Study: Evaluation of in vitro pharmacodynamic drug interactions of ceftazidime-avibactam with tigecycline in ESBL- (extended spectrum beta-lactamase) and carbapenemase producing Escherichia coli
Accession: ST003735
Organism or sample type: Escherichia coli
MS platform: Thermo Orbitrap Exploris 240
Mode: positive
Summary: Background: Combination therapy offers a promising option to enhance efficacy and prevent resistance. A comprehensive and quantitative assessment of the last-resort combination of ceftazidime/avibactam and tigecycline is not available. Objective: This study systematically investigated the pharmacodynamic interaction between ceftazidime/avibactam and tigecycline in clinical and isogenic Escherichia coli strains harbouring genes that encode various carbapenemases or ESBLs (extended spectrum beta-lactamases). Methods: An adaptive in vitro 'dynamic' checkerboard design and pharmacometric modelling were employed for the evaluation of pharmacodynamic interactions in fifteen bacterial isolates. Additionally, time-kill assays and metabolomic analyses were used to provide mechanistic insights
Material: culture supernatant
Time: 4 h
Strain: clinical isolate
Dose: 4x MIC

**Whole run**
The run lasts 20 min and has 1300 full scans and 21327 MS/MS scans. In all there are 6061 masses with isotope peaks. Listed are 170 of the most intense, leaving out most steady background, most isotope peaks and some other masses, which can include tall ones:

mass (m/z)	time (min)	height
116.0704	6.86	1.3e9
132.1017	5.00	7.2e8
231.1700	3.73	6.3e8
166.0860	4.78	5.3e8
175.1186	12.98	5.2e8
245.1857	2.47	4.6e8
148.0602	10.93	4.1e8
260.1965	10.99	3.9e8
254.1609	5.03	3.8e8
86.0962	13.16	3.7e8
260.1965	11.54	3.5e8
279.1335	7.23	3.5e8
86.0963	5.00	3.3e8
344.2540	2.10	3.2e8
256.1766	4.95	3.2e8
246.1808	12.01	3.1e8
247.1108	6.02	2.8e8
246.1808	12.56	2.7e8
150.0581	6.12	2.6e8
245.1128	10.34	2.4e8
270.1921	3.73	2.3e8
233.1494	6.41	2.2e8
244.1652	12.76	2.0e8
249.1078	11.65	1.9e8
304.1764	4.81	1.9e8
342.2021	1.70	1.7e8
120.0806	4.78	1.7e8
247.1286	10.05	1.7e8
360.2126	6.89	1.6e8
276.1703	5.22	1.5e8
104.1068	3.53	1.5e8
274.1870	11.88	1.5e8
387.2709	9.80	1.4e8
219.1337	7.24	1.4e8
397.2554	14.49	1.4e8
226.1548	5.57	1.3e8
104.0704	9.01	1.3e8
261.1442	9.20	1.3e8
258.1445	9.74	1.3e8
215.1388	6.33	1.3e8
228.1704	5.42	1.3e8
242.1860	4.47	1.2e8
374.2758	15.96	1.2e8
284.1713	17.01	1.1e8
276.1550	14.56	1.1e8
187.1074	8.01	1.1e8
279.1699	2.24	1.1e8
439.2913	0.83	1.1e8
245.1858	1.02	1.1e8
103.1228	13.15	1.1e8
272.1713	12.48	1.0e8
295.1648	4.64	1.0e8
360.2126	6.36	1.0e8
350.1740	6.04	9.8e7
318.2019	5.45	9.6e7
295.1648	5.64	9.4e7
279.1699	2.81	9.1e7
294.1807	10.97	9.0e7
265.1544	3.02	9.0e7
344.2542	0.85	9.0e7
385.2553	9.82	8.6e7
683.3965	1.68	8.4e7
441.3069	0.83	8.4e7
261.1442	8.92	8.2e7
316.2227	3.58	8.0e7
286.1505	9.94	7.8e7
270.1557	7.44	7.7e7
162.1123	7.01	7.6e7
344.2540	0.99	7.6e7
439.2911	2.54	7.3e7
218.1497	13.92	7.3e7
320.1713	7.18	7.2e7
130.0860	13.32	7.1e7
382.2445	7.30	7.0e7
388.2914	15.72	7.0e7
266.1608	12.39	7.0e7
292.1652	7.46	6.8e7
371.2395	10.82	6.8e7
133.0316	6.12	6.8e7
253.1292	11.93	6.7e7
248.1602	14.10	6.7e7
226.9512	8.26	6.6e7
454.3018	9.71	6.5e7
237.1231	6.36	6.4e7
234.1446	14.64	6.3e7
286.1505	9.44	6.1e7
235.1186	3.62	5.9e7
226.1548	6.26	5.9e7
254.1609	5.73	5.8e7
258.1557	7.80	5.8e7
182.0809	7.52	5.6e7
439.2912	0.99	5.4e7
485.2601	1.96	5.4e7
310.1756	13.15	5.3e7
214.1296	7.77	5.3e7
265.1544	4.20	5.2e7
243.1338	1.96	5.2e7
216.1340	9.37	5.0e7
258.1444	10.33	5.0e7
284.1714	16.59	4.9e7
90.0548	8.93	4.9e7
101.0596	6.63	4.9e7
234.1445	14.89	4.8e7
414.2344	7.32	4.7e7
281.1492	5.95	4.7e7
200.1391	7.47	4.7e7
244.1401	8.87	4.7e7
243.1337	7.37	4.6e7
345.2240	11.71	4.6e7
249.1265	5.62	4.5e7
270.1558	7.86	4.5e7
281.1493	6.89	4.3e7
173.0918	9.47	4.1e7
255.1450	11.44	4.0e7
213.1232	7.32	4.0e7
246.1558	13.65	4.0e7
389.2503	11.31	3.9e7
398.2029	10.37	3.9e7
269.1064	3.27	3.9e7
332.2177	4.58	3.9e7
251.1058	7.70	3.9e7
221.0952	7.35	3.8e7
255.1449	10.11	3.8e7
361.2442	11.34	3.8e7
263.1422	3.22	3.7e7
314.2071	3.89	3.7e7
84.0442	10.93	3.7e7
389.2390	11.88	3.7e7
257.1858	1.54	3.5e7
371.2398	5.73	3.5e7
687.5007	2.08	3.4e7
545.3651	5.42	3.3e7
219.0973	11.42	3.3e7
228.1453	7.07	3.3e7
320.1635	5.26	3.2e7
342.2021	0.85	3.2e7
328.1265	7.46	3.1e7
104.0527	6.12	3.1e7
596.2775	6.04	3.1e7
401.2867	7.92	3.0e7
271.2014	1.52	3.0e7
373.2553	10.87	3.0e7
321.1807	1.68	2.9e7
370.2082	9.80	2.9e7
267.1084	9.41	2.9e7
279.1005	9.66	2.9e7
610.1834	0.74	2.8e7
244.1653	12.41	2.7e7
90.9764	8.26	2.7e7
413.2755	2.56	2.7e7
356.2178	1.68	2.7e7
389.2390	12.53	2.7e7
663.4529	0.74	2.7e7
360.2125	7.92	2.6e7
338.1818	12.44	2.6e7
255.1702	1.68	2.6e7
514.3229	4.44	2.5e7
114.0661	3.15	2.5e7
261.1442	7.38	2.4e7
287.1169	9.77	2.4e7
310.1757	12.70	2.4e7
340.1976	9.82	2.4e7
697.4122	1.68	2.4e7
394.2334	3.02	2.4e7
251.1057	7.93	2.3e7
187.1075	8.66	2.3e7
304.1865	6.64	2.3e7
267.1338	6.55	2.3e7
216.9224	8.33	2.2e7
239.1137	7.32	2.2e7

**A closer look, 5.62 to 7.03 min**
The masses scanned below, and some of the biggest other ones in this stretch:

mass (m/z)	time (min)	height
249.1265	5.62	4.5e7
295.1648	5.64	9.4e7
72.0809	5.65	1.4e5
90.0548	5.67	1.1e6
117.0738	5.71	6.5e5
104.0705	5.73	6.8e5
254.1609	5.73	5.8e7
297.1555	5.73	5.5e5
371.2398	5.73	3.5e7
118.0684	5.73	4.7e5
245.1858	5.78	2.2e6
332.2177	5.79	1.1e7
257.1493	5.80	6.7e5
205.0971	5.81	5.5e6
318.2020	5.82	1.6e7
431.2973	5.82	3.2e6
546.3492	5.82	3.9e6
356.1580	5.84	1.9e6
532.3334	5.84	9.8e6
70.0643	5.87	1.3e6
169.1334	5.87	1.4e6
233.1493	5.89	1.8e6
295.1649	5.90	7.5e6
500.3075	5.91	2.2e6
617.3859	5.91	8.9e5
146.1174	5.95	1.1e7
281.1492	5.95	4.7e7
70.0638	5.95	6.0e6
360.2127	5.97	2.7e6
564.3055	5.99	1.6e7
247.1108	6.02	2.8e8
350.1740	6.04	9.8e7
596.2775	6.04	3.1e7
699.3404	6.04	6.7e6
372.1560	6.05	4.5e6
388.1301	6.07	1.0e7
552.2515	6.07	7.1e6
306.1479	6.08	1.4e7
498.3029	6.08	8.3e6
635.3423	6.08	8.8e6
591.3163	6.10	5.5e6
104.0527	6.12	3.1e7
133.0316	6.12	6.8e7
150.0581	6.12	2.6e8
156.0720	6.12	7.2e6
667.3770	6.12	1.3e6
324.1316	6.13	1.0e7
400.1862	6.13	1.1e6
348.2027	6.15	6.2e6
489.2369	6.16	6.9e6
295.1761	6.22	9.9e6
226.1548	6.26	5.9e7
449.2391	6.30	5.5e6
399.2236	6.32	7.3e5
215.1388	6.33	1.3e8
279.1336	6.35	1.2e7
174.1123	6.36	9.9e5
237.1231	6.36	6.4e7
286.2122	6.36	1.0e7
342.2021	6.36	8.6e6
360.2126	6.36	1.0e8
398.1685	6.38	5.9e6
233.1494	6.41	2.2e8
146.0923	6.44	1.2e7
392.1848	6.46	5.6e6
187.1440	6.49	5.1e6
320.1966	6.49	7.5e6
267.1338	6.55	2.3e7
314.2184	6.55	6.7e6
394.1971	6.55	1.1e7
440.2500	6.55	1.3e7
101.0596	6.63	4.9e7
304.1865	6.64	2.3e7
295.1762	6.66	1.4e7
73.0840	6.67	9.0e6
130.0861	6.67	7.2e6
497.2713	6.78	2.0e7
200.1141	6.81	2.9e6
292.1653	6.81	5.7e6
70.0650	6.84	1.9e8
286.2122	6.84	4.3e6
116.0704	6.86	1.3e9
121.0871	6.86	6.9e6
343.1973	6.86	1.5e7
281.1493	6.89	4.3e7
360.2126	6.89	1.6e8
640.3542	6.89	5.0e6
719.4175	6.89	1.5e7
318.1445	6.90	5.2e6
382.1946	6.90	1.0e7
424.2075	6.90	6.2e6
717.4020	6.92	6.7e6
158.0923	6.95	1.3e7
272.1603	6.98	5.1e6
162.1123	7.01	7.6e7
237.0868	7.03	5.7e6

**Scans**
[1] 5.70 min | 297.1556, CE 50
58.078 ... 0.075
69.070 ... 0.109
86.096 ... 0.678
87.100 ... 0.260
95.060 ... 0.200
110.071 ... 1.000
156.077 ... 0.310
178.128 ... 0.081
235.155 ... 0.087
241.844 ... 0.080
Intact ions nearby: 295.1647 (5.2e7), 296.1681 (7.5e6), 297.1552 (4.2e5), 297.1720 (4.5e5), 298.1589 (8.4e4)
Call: Candidate ion formulas, none certain: C13H21N4O4+ 0.75. If right, neutral C13H20N4O4, [M+H]+. If C13H21N4O4+: fragments: 235.155 C12H19N4O+, 156.077 C6H10N3O2+, 110.071 C5H8N3+, 95.060 C5H7N2+, 86.096 C5H12N+, 69.070 C5H9+. The spectrum may be mixed.

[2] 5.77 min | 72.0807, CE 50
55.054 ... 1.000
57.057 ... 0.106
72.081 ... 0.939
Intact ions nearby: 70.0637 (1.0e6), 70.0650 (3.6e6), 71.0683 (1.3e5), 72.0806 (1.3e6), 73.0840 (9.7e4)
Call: Ion formula C4H10N+; adduct and structure open.
Peak formulas, by exact mass:
- 72.081 = C4H10N+ precursor
- 55.054 = C4H7+ (loss of NH3)

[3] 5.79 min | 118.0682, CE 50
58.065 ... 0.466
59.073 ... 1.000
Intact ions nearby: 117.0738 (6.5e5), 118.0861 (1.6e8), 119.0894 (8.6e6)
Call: Best ion formula, uncertain: C5H12NS+. The spectrum may be mixed.
Peak formulas, by exact mass:
- 58.065 = C3H8N+ (loss of C2H4S)

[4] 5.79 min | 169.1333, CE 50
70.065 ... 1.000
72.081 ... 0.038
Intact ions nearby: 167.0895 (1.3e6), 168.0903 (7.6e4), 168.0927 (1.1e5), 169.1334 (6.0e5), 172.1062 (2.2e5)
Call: C9H17N2O+; most likely C9H16N2O as [M+H]+. No structure assigned.
Peak formulas, by exact mass:
- 70.065 = C4H8N+ (loss of C5H9NO)

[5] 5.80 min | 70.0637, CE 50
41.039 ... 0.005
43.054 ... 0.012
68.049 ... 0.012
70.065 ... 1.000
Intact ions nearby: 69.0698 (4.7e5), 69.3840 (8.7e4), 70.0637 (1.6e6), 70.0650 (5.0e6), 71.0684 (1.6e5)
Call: Best ion formula, uncertain: C4H8N+.
Peak formulas, by exact mass:
- 70.065 = C4H8N+ precursor
- 43.054 = C3H7+ (loss of HCN)
- 41.039 = C3H5+ (loss of CH3N)

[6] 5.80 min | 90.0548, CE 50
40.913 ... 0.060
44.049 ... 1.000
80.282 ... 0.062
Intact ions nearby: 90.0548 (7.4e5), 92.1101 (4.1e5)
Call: C3H8NO2+; most likely C3H7NO2 as [M+H]+. No structure assigned. Likely class: Carboxylic acids and derivatives. This scan alone may not settle the call.
Ranked candidates for C3H7NO2 [M+H]+:
- Alanine, CC(N)C(=O)O (46%)
- Sarcosine, CNCC(=O)O (12%)
- none of these (42%)
Peak formulas, by exact mass:
- 44.049 = C2H6N+ (loss of CH2O2)

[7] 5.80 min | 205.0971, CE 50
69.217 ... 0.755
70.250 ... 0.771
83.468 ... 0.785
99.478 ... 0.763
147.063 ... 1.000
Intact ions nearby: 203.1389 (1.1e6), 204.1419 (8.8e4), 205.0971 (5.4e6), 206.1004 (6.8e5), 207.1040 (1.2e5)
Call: Ion formula C11H13N2O2+; adduct and structure open. This scan alone may not settle the call. Much of the strong signal is not assigned to this ion.

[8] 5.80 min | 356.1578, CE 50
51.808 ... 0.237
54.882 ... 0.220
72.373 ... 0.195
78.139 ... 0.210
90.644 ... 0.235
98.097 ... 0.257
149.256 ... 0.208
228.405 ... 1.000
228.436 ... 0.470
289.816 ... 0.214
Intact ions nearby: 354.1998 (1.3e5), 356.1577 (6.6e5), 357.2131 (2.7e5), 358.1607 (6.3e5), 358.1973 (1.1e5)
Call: Ion formula C14H27KN3O5+; adduct and structure open. This ion alone may not settle the call. Much of the strong signal is not assigned to this ion.

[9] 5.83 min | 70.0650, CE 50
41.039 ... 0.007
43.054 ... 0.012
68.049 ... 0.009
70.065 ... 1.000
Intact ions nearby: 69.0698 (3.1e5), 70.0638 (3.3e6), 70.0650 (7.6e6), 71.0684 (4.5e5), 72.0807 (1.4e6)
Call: Ion formula C4H8N+; adduct and structure open. May be an in-source fragment.
Peak formulas, by exact mass:
- 70.065 = C4H8N+ precursor
- 43.054 = C3H7+ (loss of HCN)
- 41.039 = C3H5+ (loss of CH3N)

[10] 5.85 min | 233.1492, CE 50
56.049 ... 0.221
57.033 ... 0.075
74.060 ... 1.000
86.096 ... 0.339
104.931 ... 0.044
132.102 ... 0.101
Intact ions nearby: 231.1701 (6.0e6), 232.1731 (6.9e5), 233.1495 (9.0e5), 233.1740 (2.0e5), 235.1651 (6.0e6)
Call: C10H21N2O4+; most likely C10H20N2O4 as [M+H]+. No structure assigned.
Peak formulas, by exact mass:
- 132.102 = C6H14NO2+
- 86.096 = C5H12N+
- 74.060 = C3H8NO+
- 57.033 = C3H5O+
- 56.049 = C3H6N+

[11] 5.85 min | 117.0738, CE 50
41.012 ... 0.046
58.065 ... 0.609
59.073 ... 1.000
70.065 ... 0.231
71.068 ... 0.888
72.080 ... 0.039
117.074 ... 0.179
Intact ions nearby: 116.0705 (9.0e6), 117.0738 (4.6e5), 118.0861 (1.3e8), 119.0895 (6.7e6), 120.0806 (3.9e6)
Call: Likely Proline, O=C(O)C1CCCN1 (C5H9NO2, [M+H]+). Likely class: Carboxylic acids and derivatives. The selected precursor is its M+1 isotope peak.

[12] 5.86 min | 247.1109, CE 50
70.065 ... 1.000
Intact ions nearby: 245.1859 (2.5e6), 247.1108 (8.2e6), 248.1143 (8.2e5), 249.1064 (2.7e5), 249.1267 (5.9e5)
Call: [M+H]+ of C10H18N2O3S; probably Methionylproline, CSCCC(N)C(=O)N1CCCC1C(=O)O or a near isomer. Likely class: Carboxylic acids and derivatives.
Peak formulas, by exact mass:
- 70.065 = C4H8N+

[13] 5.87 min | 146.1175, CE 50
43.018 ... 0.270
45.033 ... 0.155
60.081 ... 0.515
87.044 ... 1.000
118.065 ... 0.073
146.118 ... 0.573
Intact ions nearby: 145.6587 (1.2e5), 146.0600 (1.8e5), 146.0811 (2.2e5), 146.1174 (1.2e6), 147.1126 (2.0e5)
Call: [M]+ of C7H16NO2; best candidate, uncertain: Deoxycarnitine, C[N+](C)(C)CCCC(=O)O.
Ranked candidates for C7H16NO2 [M]+:
- Deoxycarnitine, C[N+](C)(C)CCCC(=O)O (63%)
- Acetylcholine, CC(=O)OCC[N+](C)(C)C (10%)
- none of these (27%)
Peak formulas, by exact mass:
- 146.118 = C7H16NO2+ precursor
- 87.044 = C4H7O2+ (loss of C3H9N)
- 60.081 = C3H10N+ (loss of C4H6O2)
- 45.033 = C2H5O+
- 43.018 = C2H3O+

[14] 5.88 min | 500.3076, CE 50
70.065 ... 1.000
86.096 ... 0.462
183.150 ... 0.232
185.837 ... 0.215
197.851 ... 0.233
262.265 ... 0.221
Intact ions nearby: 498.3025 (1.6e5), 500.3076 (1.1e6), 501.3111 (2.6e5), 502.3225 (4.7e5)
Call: Best ion formula, uncertain: C23H42N5O7+.
Peak formulas, by exact mass:
- 86.096 = C5H12N+
- 70.065 = C4H8N+

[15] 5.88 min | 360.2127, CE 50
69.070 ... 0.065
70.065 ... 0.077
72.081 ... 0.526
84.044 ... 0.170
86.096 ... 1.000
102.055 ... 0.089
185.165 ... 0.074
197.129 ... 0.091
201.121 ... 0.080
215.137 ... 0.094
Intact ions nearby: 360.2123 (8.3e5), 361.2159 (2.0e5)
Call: [M+H]+ of C16H29N3O6; a weak lead is Glu-Val-Leu, CC(C)CC(NC(=O)C(NC(=O)C(N)CCC(=O)O)C(C)C)C(=O)O or something close to it. Likely class: Polypeptides.
Peak formulas, by exact mass:
- 185.165 = C10H21N2O+
- 102.055 = C4H8NO2+
- 86.096 = C5H12N+
- 84.044 = C4H6NO+
- 72.081 = C4H10N+
- 70.065 = C4H8N+
- 69.070 = C5H9+

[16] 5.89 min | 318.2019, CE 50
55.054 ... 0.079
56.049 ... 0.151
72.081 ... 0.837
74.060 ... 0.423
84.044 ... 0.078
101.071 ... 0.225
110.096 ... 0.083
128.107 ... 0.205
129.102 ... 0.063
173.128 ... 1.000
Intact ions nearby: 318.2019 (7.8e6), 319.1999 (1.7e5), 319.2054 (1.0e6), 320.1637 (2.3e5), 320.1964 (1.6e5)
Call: [M+H]+ of C14H27N3O5; a weak lead is Thr-Val-Val, CC(C)C(NC(=O)C(NC(=O)C(N)C(C)O)C(C)C)C(=O)O or something close to it. Likely class: Polypeptides.
Peak formulas, by exact mass:
- 173.128 = C8H17N2O2+
- 129.102 = C6H13N2O+
- 128.107 = C7H14NO+
- 110.096 = C7H12N+
- 101.071 = C4H9N2O+
- 84.044 = C4H6NO+
- 74.060 = C3H8NO+
- 72.081 = C4H10N+
- 56.049 = C3H6N+
- 55.054 = C4H7+

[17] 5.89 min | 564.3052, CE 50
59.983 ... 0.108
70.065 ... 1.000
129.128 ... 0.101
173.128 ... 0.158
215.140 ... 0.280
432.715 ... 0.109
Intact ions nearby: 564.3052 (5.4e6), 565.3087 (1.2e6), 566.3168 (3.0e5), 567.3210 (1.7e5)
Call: Candidate ion formulas, none certain: C28H48NNaO7P+ 0.62. If right, neutral C28H48NO7P, [M+Na]+. If C28H48NNaO7P+: fragments: 215.140 C13H20NaO+, 129.128 C8H17O+, 70.065 C4H8N+.

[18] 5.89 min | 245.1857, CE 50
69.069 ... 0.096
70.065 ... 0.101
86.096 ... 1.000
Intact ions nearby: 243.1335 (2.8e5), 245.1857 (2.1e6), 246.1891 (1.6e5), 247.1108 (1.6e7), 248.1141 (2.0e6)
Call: [M+H]+ of C12H24N2O3; a weak lead is H-Leu-Ile-OH, CCC(C)C(NC(=O)C(N)CC(C)C)C(=O)O or something close to it. Likely class: Carboxylic acids and derivatives.
Peak formulas, by exact mass:
- 86.096 = C5H12N+
- 70.065 = C4H8N+
- 69.069 = C5H9+

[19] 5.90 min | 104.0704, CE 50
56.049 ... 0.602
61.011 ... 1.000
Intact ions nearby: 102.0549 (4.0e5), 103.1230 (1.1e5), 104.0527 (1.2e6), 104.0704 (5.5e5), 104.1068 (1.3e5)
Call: Ion formula C4H10NO2+; adduct and structure open. This scan alone may not settle the call. Much of the strong signal is not assigned to this ion. The spectrum may be mixed.

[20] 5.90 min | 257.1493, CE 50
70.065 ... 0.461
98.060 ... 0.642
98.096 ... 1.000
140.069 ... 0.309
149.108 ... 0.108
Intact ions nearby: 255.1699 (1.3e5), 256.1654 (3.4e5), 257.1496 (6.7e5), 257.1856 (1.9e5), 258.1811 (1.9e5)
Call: Best ion formula, uncertain: C12H21N2O4+.
Peak formulas, by exact mass:
- 149.108 = C9H13N2+
- 98.096 = C6H12N+
- 98.060 = C5H8NO+
- 70.065 = C4H8N+

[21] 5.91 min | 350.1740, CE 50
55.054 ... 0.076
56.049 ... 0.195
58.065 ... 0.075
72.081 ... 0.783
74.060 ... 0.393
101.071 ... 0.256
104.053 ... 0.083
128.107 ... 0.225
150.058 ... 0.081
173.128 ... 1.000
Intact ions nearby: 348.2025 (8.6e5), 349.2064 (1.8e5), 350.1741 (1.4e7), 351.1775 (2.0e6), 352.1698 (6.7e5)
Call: [M+H]+ of C14H27N3O5S; a weak lead is Thr-Val-Met, CSCCC(NC(=O)C(NC(=O)C(N)C(C)O)C(C)C)C(=O)O or something close to it. Likely class: Carboxylic acids and derivatives.
Peak formulas, by exact mass:
- 173.128 = C8H17N2O2+
- 150.058 = C5H12NO2S+
- 128.107 = C7H14NO+
- 104.053 = C4H10NS+
- 101.071 = C4H9N2O+
- 74.060 = C3H8NO+
- 72.081 = C4H10N+
- 58.065 = C3H8N+
- 56.049 = C3H6N+
- 55.054 = C4H7+

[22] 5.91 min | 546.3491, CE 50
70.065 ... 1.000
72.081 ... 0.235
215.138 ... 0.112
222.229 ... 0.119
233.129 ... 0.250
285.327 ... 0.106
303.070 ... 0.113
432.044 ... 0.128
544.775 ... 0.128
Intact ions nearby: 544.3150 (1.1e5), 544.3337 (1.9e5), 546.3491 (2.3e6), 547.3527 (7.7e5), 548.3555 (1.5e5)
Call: Small ions: 72.081 C4H10N+, 70.065 C4H8N+.

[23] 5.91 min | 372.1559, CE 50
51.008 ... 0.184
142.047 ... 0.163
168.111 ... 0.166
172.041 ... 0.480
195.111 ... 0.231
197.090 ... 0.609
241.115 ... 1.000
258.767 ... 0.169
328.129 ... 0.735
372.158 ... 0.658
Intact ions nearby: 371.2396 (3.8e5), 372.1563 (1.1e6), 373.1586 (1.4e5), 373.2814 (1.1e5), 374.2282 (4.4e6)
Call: Appears at about the same time as scan 21, and the two masses fit one molecule, C14H27N3O5S, as [M+H]+ there and [M+Na]+ here. [M+Na]+ of C14H27N3O5S; a weak lead is Thr-Val-Met, CSCCC(NC(=O)C(NC(=O)C(N)C(C)O)C(C)C)C(=O)O or something close to it.
Peak formulas, by exact mass:
- 372.158 = C14H27N3NaO5S+ precursor
- 241.115 = C9H18N2NaO4+
- 197.090 = C7H14N2NaO3+
- 195.111 = C8H16N2NaO2+
- 172.041 = C5H11NNaO2S+
- 168.111 = C6H15N3NaO+
- 142.047 = C4H9NNaO3+

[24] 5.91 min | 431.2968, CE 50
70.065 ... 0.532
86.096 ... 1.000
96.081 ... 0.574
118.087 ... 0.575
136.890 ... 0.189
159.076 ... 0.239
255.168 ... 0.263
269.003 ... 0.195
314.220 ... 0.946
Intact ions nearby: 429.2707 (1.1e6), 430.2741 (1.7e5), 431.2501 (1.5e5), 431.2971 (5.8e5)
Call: Small ions: 118.087 C5H12NO2+, 96.081 C6H10N+, 86.096 C5H12N+, 70.065 C4H8N+.

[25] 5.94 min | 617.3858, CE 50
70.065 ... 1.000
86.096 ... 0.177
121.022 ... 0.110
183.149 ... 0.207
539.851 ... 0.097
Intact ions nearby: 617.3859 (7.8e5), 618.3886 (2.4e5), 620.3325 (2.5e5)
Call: Level 4: C32H51ClFN8O+.
Peak formulas, by exact mass:
- 183.149 = C10H19N2O+
- 121.022 = C5H7ClF+
- 86.096 = C5H12N+
- 70.065 = C4H8N+

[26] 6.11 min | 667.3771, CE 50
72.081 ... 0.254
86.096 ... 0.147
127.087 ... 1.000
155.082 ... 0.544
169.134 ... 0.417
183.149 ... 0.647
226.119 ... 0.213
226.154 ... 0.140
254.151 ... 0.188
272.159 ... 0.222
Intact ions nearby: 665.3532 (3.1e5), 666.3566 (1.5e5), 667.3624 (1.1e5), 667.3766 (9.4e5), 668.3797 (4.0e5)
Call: Ion formula C30H51N8O9+; adduct and structure open.
Peak formulas, by exact mass:
- 272.159 = C10H20N6O3+•
- 254.151 = C14H22O4+•
- 226.154 = C11H20N3O2+
- 226.119 = C10H16N3O3+
- 183.149 = C10H19N2O+
- 169.134 = C9H17N2O+
- 155.082 = C7H11N2O2+
- 127.087 = C6H11N2O+
- 86.096 = C5H12N+
- 72.081 = C4H10N+

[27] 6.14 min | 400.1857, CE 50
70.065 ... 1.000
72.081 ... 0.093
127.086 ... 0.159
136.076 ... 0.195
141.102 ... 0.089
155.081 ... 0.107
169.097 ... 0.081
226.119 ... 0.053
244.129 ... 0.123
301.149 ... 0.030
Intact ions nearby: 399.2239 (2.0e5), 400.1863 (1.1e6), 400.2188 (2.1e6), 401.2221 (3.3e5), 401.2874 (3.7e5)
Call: Small ions: 169.097 C8H13N2O2+, 155.081 C7H11N2O2+, 141.102 C7H13N2O+, 136.076 C8H10NO+, 127.086 C6H11N2O+, 72.081 C4H10N+, 70.065 C4H8N+. The spectrum may be mixed.

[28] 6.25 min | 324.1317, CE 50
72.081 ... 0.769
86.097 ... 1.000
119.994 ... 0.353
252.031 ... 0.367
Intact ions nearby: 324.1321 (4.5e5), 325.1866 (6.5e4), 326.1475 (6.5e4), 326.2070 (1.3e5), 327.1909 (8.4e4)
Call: Ion formula C13H23KN3O4+; adduct and structure open. This ion alone may not settle the call.
Peak formulas, by exact mass:
- 86.097 = C5H12N+
- 72.081 = C4H10N+

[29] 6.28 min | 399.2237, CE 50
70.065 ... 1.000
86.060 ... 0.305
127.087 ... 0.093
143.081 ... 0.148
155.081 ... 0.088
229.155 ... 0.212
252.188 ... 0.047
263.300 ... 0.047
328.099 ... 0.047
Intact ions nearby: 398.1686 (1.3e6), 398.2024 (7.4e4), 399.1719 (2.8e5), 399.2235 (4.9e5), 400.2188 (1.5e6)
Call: C18H31N4O6+; most likely C18H30N4O6 as [M+H]+. No structure assigned.
Peak formulas, by exact mass:
- 229.155 = C11H21N2O3+
- 155.081 = C7H11N2O2+
- 143.081 = C6H11N2O2+
- 127.087 = C6H11N2O+
- 86.060 = C4H8NO+
- 70.065 = C4H8N+

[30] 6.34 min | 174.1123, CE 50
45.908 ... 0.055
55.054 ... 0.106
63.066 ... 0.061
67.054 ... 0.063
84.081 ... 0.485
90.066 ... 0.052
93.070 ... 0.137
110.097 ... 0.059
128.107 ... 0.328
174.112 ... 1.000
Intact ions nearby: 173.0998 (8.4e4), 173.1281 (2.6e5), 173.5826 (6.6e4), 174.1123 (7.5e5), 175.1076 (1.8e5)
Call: C8H16NO3+; most likely C8H15NO3 as [M+H]+. No structure assigned.
Ranked candidates for C8H15NO3 [M+H]+:
- 2-amino-8-oxooctanoic acid, NC(CCCCCC=O)C(=O)O (7%)
- O=C(O)C(O)CC1CCCCN1 (in silico) (5%)
- none of these (88%)
Peak formulas, by exact mass:
- 174.112 = C8H16NO3+ precursor
- 128.107 = C7H14NO+ (loss of CH2O2)
- 110.097 = C7H12N+ (loss of CH2O2 + H2O)
- 93.070 = C7H9+
- 84.081 = C5H10N+ (loss of C3H6O3)
- 67.054 = C5H7+
- 55.054 = C4H7+

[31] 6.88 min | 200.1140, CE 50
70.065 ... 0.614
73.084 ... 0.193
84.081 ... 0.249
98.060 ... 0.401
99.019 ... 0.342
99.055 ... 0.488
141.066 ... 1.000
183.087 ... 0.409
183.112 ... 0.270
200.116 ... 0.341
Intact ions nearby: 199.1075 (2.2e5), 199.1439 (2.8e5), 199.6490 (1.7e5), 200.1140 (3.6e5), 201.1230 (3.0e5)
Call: C7H14N5O2+; most likely C7H13N5O2 as [M+H]+. No structure assigned.
Ranked candidates for C7H13N5O2 [M+H]+:
- 2-[3-(2,5-dioxoimidazolidin-4-yl)propyl]guanidine, NC(N)=NCCCC1NC(=O)NC1=O (19%)
- 2-[(1S)-1-(2,5-dioxoimidazolidin-4-yl)propyl]guanidine, CCC(N=C(N)N)C1NC(=O)NC1=O (7%)
- none of these (74%)
Peak formulas, by exact mass:
- 183.112 = C7H13N5O+•
- 183.087 = C7H11N4O2+ (loss of NH3)
- 141.066 = C6H9N2O2+ (loss of CH5N3)
- 99.055 = C4H7N2O+
- 99.019 = C3H3N2O2+
- 98.060 = C5H8NO+
- 84.081 = C5H10N+
- 70.065 = C4H8N+

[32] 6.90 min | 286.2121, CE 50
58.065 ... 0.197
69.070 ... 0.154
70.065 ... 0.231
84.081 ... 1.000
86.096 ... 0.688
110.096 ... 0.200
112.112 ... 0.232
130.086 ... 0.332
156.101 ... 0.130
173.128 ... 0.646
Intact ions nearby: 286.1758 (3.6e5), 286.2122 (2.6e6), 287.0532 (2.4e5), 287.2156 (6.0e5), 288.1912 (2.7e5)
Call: Best ion formula, uncertain: C14H28N3O3+. Likely class: Carboxylic acids and derivatives.
Peak formulas, by exact mass:
- 173.128 = C8H17N2O2+
- 156.101 = C8H14NO2+
- 130.086 = C6H12NO2+
- 112.112 = C7H14N+
- 110.096 = C7H12N+
- 86.096 = C5H12N+
- 84.081 = C5H10N+
- 70.065 = C4H8N+
- 69.070 = C5H9+
- 58.065 = C3H8N+

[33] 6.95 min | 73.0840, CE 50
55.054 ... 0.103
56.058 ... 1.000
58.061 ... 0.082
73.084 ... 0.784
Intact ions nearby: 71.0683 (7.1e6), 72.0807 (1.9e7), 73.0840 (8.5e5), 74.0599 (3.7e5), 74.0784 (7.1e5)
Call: Ion formula C4H10N+; adduct and structure open. The selected precursor is its M+1 isotope peak.

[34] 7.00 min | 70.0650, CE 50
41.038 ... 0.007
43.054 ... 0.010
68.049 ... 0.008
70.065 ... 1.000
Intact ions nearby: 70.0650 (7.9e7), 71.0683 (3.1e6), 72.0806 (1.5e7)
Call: Ion formula C4H8N+; adduct and structure open.
Peak formulas, by exact mass:
- 70.065 = C4H8N+ precursor
- 43.054 = C3H7+ (loss of HCN)
- 41.038 = C3H5+ (loss of CH3N)

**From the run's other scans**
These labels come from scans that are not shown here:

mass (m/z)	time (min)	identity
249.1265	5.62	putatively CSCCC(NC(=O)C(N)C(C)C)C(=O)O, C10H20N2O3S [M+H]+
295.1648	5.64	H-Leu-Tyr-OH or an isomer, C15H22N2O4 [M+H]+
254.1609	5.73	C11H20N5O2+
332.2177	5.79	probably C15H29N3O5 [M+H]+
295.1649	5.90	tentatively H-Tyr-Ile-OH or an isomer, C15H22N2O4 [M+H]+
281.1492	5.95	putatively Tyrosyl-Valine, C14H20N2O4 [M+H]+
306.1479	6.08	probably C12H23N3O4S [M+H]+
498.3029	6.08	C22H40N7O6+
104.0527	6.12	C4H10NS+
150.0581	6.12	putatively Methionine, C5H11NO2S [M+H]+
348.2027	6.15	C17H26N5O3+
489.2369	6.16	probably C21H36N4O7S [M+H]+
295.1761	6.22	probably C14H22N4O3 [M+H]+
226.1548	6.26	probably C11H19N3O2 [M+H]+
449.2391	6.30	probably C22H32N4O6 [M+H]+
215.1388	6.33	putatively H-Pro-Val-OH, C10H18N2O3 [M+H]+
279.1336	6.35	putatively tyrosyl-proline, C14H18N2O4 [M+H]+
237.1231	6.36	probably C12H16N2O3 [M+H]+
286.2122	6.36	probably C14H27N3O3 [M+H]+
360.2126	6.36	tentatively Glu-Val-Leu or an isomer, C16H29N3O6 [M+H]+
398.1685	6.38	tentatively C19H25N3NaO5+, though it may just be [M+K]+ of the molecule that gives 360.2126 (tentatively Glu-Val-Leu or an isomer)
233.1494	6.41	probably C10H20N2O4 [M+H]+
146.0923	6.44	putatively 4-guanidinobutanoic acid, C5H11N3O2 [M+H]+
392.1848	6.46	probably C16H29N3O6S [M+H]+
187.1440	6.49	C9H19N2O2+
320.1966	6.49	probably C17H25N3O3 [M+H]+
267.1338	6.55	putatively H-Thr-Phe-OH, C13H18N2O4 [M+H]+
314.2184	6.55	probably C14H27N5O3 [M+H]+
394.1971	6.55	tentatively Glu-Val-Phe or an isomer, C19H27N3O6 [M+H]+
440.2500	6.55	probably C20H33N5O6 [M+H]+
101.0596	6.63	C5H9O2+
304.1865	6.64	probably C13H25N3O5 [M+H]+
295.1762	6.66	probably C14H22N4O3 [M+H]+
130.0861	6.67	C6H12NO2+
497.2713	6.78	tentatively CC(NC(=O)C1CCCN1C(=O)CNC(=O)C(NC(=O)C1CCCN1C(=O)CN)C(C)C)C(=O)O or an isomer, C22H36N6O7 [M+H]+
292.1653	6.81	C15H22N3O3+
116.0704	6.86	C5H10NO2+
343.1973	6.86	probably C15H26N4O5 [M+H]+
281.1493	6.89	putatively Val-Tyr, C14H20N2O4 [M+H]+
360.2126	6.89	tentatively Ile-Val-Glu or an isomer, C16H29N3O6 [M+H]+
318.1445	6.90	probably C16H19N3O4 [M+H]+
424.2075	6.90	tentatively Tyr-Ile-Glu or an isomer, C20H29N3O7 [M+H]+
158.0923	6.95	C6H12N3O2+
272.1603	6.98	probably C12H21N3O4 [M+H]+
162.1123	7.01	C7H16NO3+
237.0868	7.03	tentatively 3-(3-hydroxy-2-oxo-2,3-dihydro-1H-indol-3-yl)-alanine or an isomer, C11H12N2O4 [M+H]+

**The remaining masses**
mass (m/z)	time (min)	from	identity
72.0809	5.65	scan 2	C4H10N+
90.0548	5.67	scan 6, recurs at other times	probably C3H7NO2 [M+H]+ (perhaps background, or a peak's tail)
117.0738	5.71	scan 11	perhaps an isotope peak of C5H10NO2+
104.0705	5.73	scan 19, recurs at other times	probably C4H10NO2+ (the spectrum may be mixed) (perhaps background, or a peak's tail)
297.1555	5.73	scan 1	unlabelled
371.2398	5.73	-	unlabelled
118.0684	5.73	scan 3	tentatively C5H12NS+ (the spectrum may be mixed)
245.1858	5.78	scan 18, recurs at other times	tentatively H-Leu-Ile-OH or an isomer, C12H24N2O3 [M+H]+ (perhaps background, or a peak's tail)
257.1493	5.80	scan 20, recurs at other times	tentatively C12H21N2O4+ (perhaps background, or a peak's tail)
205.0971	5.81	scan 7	probably C11H13N2O2+ (the spectrum may be mixed)
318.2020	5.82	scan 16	tentatively Thr-Val-Val or an isomer, C14H27N3O5 [M+H]+
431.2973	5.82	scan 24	unlabelled
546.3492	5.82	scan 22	unlabelled
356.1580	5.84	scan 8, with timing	probably [M+K]+ of the molecule that gives 318.2020 (tentatively Thr-Val-Val or an isomer)
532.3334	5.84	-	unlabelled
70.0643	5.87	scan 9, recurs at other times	C4H8N+ (perhaps background, or a peak's tail)
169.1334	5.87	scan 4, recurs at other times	probably C9H16N2O [M+H]+ (perhaps background, or a peak's tail)
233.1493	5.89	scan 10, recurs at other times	probably C10H20N2O4 [M+H]+ (perhaps background, or a peak's tail)
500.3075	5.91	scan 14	tentatively C23H42N5O7+
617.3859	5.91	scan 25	C32H51ClFN8O+
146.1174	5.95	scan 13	tentatively Deoxycarnitine, C7H16NO2 [M]+
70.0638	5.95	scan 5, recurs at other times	tentatively C4H8N+ (perhaps background, or a peak's tail)
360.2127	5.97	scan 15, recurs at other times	tentatively Glu-Val-Leu or an isomer, C16H29N3O6 [M+H]+ (perhaps background, or a peak's tail)
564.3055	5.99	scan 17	unlabelled
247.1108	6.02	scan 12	likely Methionylproline or an isomer, C10H18N2O3S [M+H]+
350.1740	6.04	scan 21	tentatively Thr-Val-Met or an isomer, C14H27N3O5S [M+H]+
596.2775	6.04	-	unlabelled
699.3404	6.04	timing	probably [2M+H]+ of the molecule that gives 350.1740 (tentatively Thr-Val-Met or an isomer)
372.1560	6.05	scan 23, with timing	probably [M+Na]+ of the molecule that gives 350.1740 (tentatively Thr-Val-Met or an isomer)
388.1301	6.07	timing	probably [M+K]+ of the molecule that gives 350.1740 (tentatively Thr-Val-Met or an isomer)
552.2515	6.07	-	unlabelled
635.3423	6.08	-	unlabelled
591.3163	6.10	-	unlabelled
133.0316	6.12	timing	probably [M+H-NH3]+ of the molecule that gives 150.0581 (putatively Methionine)
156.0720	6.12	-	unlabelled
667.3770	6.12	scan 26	C30H51N8O9+
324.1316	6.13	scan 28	probably C13H23KN3O4+
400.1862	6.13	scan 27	unlabelled
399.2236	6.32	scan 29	probably C18H30N4O6 [M+H]+
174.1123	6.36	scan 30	probably C8H15NO3 [M+H]+
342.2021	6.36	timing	probably [M+H-H2O]+ of the molecule that gives 360.2126 (tentatively Glu-Val-Leu or an isomer)
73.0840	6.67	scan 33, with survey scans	probably an isotope peak of 72.0807
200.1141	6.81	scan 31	probably C7H13N5O2 [M+H]+
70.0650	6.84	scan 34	C4H8N+
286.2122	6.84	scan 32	tentatively C14H28N3O3+
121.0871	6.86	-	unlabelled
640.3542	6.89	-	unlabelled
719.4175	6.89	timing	probably [2M+H]+ of the molecule that gives 360.2126 (tentatively Ile-Val-Glu or an isomer)
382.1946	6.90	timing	probably [M+Na]+ of the molecule that gives 360.2126 (tentatively Ile-Val-Glu or an isomer)
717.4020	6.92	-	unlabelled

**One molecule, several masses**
- At 5.82 min, 2 masses probably come from one molecule, tentatively Thr-Val-Val or an isomer (C14H27N3O5): 318.2020 [M+H]+ and 356.1580 [M+K]+.
- At 6.04 min, 4 masses probably come from one molecule, tentatively Thr-Val-Met or an isomer (C14H27N3O5S): 350.1740 [M+H]+, 372.1560 [M+Na]+, 388.1301 [M+K]+ and 699.3404 [2M+H]+.
- At 6.12 min, 2 masses probably come from one molecule, putatively Methionine (C5H11NO2S): 150.0581 [M+H]+ and 133.0316 [M+H-NH3]+.
- At 6.36 min, 2 masses probably come from one molecule, tentatively Glu-Val-Leu or an isomer (C16H29N3O6): 360.2126 [M+H]+ and 342.2021 [M+H-H2O]+.
- At 6.89 min, 3 masses probably come from one molecule, tentatively Ile-Val-Glu or an isomer (C16H29N3O6): 360.2126 [M+H]+, 382.1946 [M+Na]+ and 719.4175 [2M+H]+.